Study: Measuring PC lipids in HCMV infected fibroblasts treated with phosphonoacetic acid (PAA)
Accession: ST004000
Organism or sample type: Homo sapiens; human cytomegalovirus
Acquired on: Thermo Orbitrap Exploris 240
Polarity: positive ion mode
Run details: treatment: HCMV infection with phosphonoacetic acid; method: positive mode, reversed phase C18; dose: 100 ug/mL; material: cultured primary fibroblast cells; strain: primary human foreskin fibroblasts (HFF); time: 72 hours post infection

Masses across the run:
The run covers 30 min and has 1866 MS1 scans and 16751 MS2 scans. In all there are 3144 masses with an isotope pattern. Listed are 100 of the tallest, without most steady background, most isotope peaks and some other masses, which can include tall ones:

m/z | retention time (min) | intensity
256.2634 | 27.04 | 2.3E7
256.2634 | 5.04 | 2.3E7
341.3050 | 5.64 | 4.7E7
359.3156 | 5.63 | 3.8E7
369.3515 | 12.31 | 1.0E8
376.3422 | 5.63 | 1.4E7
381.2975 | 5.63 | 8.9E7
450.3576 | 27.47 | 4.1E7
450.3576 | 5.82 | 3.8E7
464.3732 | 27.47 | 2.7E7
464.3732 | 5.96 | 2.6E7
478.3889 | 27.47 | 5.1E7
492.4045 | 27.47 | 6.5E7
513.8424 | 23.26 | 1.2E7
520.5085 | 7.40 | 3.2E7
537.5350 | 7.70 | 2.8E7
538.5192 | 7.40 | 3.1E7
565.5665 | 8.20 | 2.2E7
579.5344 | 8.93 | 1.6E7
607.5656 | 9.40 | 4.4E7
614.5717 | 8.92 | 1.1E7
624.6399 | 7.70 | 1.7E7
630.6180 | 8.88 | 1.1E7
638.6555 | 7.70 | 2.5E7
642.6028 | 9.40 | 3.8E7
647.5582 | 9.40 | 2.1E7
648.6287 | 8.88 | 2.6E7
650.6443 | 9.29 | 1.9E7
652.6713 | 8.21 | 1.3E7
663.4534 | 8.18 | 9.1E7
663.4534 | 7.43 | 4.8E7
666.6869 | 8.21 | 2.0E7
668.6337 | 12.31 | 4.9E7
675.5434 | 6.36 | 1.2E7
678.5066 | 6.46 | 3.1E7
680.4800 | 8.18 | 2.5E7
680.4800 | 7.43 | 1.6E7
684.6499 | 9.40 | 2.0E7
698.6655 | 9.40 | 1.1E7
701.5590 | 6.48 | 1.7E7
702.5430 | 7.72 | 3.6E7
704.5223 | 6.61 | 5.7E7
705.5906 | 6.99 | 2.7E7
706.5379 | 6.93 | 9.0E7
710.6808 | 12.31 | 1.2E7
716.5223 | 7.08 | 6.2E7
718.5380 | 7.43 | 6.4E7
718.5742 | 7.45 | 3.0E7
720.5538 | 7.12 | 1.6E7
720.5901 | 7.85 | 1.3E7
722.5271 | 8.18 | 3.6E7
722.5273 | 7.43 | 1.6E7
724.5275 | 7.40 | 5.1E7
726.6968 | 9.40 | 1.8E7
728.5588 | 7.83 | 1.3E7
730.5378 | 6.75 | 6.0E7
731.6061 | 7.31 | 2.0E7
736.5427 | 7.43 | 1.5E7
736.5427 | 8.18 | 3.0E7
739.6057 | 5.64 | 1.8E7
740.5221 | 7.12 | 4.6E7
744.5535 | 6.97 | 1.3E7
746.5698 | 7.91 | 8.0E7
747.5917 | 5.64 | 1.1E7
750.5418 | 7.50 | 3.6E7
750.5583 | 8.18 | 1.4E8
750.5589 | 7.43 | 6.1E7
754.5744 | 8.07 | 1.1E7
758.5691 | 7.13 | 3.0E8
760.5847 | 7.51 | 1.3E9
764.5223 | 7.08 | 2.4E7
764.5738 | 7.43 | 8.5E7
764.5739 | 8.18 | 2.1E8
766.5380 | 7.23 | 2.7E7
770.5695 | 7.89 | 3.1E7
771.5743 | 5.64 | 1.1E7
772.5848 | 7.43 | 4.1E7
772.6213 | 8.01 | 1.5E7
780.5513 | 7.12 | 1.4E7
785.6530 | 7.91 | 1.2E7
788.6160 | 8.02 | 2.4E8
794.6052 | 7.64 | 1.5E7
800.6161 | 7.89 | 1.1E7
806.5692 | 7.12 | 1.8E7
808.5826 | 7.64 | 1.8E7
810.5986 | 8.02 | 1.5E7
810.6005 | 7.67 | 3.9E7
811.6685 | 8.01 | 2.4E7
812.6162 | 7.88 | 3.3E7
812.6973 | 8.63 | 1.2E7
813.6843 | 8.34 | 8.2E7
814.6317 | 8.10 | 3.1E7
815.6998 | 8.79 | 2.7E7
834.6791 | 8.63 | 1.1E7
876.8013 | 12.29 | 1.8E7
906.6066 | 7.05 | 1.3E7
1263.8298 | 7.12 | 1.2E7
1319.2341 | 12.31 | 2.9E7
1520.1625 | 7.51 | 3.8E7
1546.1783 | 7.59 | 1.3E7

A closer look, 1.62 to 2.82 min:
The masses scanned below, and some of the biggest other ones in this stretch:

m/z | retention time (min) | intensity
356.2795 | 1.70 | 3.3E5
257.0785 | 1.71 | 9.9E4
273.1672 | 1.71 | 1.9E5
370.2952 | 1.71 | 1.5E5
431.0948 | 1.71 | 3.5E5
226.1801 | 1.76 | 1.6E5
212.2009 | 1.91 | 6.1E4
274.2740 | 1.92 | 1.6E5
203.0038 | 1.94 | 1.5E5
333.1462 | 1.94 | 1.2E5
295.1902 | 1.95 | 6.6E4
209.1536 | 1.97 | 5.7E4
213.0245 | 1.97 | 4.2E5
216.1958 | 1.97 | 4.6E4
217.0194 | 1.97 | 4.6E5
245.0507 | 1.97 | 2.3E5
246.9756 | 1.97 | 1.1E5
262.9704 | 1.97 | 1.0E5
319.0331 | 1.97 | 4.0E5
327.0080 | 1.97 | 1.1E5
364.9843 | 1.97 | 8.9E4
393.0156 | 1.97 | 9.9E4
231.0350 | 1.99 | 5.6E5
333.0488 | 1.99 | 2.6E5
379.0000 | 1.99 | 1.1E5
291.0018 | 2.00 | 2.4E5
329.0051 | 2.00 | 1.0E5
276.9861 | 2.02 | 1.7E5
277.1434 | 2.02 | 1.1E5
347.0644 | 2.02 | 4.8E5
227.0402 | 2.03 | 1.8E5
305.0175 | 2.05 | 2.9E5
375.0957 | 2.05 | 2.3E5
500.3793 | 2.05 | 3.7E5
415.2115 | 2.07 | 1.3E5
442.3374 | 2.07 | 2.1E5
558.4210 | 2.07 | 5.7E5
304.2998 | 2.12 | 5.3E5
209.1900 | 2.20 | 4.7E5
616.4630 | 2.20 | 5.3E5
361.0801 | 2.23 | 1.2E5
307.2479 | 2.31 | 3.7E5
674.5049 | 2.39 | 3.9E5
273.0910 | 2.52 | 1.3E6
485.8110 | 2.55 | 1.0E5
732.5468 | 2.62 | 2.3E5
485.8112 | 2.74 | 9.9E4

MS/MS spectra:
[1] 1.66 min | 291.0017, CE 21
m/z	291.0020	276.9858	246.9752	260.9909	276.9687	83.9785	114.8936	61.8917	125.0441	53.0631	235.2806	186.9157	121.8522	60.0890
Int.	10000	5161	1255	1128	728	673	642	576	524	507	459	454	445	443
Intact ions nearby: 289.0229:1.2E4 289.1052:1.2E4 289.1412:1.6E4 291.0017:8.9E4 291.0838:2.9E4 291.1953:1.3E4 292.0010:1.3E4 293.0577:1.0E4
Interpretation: Reads as inorganic or metal-containing ion.

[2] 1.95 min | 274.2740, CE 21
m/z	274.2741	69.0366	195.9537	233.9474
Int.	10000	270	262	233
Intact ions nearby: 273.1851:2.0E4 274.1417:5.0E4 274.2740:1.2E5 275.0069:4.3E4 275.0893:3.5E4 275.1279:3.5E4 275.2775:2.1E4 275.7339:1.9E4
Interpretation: Ion formula probably C16H36NO2+.

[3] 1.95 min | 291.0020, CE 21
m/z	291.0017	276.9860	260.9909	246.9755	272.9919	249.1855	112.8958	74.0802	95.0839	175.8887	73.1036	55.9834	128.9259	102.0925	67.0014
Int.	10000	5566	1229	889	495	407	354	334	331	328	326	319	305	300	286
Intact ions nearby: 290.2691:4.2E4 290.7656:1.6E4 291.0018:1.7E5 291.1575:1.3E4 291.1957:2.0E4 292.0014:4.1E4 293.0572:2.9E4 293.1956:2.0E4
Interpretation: Reads as inorganic or metal-containing ion.

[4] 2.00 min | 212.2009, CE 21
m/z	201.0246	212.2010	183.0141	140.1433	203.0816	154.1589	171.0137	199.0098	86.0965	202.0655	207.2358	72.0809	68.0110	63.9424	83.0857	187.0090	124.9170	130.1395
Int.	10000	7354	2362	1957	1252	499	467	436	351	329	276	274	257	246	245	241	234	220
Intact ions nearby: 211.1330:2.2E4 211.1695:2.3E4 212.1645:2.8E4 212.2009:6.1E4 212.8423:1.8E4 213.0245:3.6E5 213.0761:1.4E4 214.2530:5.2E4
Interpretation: Ion formula probably C13H26NO+. Some main peaks are unassigned, so the spectrum may be mixed.

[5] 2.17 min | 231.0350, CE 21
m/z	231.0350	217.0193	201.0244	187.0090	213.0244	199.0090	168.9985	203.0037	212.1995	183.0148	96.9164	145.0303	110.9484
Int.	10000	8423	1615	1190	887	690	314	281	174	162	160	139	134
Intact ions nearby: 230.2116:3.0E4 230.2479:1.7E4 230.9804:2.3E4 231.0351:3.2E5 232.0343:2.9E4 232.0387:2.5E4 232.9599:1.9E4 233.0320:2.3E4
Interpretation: Reads as metal adduct ion.

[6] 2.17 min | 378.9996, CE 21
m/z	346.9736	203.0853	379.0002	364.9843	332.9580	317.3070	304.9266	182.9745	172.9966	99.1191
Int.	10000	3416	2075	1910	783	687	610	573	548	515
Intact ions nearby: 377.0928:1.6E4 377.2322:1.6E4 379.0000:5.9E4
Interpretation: Reads as inorganic or metal-containing ion.

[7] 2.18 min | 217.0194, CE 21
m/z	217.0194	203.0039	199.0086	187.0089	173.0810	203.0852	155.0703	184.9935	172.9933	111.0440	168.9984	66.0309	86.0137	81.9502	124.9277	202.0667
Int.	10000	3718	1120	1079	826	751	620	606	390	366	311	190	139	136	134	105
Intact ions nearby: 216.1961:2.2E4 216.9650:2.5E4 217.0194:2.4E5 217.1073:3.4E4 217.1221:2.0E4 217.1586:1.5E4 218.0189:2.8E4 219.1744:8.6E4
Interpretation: Neutral losses: H2O to 199.0086, CH2O to 187.0089, CH4O to 184.9935. Tentative formulas, best first: C8H10ClN2OS+ 0.57; C7H10N2O2PS+ 0.20. Top candidate: [M+H]+ of C8H9ClN2OS. Assuming C8H10ClN2OS+: fragments: 203.0039 C7H8ClN2OS+, 199.0086 C8H8ClN2S+, 187.0089 C7H8ClN2S+, 184.9935 C7H6ClN2S+, 172.9933 C6H6ClN2S+.

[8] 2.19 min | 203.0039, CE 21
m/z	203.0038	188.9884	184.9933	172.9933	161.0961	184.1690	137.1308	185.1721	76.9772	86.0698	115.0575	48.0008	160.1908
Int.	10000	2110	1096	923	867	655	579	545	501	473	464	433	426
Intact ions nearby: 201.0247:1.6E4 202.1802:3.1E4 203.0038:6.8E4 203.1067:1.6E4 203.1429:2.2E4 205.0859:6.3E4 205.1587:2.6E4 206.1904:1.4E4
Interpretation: Neutral losses: H2O to 184.9933, CH2O to 172.9933. Tentative formulas, best first: C7H8ClN2OS+ 0.18.

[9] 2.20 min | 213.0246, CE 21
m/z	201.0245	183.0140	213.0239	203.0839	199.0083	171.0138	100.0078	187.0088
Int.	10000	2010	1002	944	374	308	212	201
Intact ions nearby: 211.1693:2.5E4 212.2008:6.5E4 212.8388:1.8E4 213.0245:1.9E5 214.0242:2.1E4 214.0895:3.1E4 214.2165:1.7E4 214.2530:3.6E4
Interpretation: Tentative formulas, best first: C9H10ClN2S+ 0.59; C6H13O4S2+ 0.18. Top candidate: [M+H]+ of C9H9ClN2S.

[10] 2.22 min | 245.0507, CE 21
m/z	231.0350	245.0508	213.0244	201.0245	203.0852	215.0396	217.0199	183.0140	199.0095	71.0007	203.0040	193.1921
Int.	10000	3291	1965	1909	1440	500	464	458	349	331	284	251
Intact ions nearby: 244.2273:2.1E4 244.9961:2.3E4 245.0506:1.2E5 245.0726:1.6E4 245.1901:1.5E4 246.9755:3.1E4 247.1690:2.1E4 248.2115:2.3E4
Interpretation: Neutral losses: CH4O to 213.0244. Tentative formulas, best first: C10H14ClN2OS+ 0.51; C9H14N2O2PS+ 0.18. Top candidate: [M+H]+ of C10H13ClN2OS. Assuming C10H14ClN2OS+: assigned product ions: 231.0350 C9H12ClN2OS+, 217.0199 C8H10ClN2OS+, 215.0396 C9H12ClN2S+, 213.0244 C9H10ClN2S+, 201.0245 C8H10ClN2S+.

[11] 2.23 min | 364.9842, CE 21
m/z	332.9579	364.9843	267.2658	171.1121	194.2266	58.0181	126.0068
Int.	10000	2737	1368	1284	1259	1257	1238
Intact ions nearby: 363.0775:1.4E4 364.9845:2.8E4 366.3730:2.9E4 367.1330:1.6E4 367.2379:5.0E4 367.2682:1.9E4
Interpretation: Reads as inorganic or metal-containing ion. This scan alone may not settle the call.

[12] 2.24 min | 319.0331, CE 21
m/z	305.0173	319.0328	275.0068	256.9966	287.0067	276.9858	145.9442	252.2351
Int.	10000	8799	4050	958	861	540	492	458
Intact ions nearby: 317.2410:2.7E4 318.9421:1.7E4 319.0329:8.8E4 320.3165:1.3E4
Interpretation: Tentative formulas, best first: C8H15O11S+ 0.75; C16H16BrO2+ 0.11. Assuming C8H15O11S+: peaks explained: 305.0173 C7H13O11S+, 287.0067 C7H11O10S+, 276.9858 C5H9O11S+, 275.0068 C6H11O10S+, 256.9966 C6H9O9S+.

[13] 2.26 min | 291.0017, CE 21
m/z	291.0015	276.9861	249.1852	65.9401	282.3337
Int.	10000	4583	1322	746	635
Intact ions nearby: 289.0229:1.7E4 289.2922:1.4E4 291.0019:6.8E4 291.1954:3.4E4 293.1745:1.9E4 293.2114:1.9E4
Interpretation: Reads as inorganic or metal-containing ion.

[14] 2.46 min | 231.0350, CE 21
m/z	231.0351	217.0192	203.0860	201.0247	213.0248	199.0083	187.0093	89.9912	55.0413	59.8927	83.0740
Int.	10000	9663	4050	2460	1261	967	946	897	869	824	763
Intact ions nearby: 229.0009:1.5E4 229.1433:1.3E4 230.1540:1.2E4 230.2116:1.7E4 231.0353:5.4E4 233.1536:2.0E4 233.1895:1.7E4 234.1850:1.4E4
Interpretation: Neutral losses: H2O to 213.0248, CH2O to 201.0247, CH4O to 199.0083.

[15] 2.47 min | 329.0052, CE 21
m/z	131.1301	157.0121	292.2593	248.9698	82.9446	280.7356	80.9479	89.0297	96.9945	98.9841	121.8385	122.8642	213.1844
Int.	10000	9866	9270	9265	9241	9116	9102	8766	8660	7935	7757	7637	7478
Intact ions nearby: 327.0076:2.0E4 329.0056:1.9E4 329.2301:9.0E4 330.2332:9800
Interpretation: Ion formula probably C9H19Cl3O4P+. The selected precursor is its M+2 isotope peak. The spectrum may be mixed.

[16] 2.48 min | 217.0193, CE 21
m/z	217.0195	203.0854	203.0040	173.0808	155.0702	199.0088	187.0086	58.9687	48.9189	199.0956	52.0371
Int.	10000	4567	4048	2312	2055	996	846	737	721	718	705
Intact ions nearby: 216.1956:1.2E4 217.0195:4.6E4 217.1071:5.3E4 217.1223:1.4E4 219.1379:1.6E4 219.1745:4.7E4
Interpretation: Not annotated. The spectrum may be mixed.

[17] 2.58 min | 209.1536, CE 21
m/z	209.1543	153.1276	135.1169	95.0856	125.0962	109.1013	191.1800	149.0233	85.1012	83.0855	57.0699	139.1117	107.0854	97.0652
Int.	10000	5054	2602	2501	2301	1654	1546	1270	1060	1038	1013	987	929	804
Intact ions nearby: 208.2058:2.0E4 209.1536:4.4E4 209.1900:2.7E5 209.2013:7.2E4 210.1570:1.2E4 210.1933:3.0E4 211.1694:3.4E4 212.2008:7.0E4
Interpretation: Composition C13H21O2+; not identified further.
Peaks: 209.1543: C13H21O2+ (precursor) | 153.1276: C10H17O+ (C3H4O lost) | 139.1117: C9H15O+ (C4H6O lost) | 135.1169: C10H15+ (C3H6O2 lost) | 125.0962: C8H13O+ (C5H8O lost) | 109.1013: C8H13+ | 107.0854: C8H11+ | 97.0652: C6H9O+ | 95.0856: C7H11+ | 85.1012: C6H13+ | 83.0855: C6H11+ | 57.0699: C4H9+

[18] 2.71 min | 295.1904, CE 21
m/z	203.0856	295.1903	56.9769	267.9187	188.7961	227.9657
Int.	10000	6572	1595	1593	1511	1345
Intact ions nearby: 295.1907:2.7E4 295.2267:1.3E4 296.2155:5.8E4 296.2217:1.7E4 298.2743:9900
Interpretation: Ion formula probably C17H27O4+. This ion alone may not settle the call. Some main peaks are unassigned, so the spectrum may be mixed.

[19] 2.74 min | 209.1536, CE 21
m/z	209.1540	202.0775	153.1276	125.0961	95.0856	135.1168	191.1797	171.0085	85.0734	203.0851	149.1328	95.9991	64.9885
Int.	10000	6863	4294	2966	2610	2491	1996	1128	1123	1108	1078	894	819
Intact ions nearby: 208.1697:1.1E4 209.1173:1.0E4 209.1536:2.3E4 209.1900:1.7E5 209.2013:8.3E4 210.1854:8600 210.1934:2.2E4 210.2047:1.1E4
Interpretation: Ion formula probably C13H21O2+. The spectrum may be mixed.

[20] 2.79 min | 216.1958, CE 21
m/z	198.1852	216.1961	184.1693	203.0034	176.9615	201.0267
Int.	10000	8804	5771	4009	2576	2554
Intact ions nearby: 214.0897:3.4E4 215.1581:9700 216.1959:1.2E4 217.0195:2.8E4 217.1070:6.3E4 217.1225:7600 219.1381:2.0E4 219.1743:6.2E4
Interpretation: Likely formula C12H25NO2 ([M+H]+, ion C12H26NO2+).
Peaks: 216.1961: C12H26NO2+ (precursor) | 198.1852: C12H24NO+ (H2O lost) | 184.1693: C11H22NO+ (CH4O lost)

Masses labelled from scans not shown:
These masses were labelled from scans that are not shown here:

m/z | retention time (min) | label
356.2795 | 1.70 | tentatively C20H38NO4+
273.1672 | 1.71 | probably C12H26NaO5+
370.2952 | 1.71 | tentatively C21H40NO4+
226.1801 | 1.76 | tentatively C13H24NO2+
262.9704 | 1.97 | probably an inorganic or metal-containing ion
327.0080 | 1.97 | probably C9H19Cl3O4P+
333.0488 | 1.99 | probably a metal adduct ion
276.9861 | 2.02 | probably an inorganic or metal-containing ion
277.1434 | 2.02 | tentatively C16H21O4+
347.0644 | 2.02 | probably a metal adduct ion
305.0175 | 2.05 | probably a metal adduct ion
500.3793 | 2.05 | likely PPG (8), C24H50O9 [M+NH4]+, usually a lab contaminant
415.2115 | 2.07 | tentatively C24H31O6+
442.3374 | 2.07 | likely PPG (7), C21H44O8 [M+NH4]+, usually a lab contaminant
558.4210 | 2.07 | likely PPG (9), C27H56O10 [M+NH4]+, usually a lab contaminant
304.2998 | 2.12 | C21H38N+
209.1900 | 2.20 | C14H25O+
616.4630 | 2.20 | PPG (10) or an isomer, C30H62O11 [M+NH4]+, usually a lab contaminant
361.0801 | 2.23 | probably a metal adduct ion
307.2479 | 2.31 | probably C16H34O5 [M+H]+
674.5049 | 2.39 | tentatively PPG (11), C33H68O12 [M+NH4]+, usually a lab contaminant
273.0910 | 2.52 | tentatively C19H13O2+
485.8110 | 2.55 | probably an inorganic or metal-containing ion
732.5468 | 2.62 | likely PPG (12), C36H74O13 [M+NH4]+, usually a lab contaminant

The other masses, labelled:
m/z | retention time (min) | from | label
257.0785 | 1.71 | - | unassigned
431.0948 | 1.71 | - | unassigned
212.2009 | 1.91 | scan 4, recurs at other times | tentatively C13H26NO+ (the spectrum may be mixed) (perhaps background, or a peak's tail)
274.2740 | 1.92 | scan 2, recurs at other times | tentatively C16H36NO2+ (perhaps background, or a peak's tail)
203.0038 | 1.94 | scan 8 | unassigned
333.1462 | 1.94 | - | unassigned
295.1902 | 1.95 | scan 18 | tentatively C17H27O4+ (the spectrum may be mixed)
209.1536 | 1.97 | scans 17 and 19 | C13H21O2+
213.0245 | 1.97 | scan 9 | unassigned
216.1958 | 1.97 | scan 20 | probably C12H25NO2 [M+H]+
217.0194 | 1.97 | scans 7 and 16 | unassigned
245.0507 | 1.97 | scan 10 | unassigned
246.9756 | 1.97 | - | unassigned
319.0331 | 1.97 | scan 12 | unassigned
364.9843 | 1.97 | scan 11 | probably an inorganic or metal-containing ion
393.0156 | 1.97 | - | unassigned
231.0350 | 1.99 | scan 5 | probably a metal adduct ion
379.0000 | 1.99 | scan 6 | probably an inorganic or metal-containing ion
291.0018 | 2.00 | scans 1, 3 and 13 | probably an inorganic or metal-containing ion
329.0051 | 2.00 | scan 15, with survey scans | probably an isotope peak of 327.0080
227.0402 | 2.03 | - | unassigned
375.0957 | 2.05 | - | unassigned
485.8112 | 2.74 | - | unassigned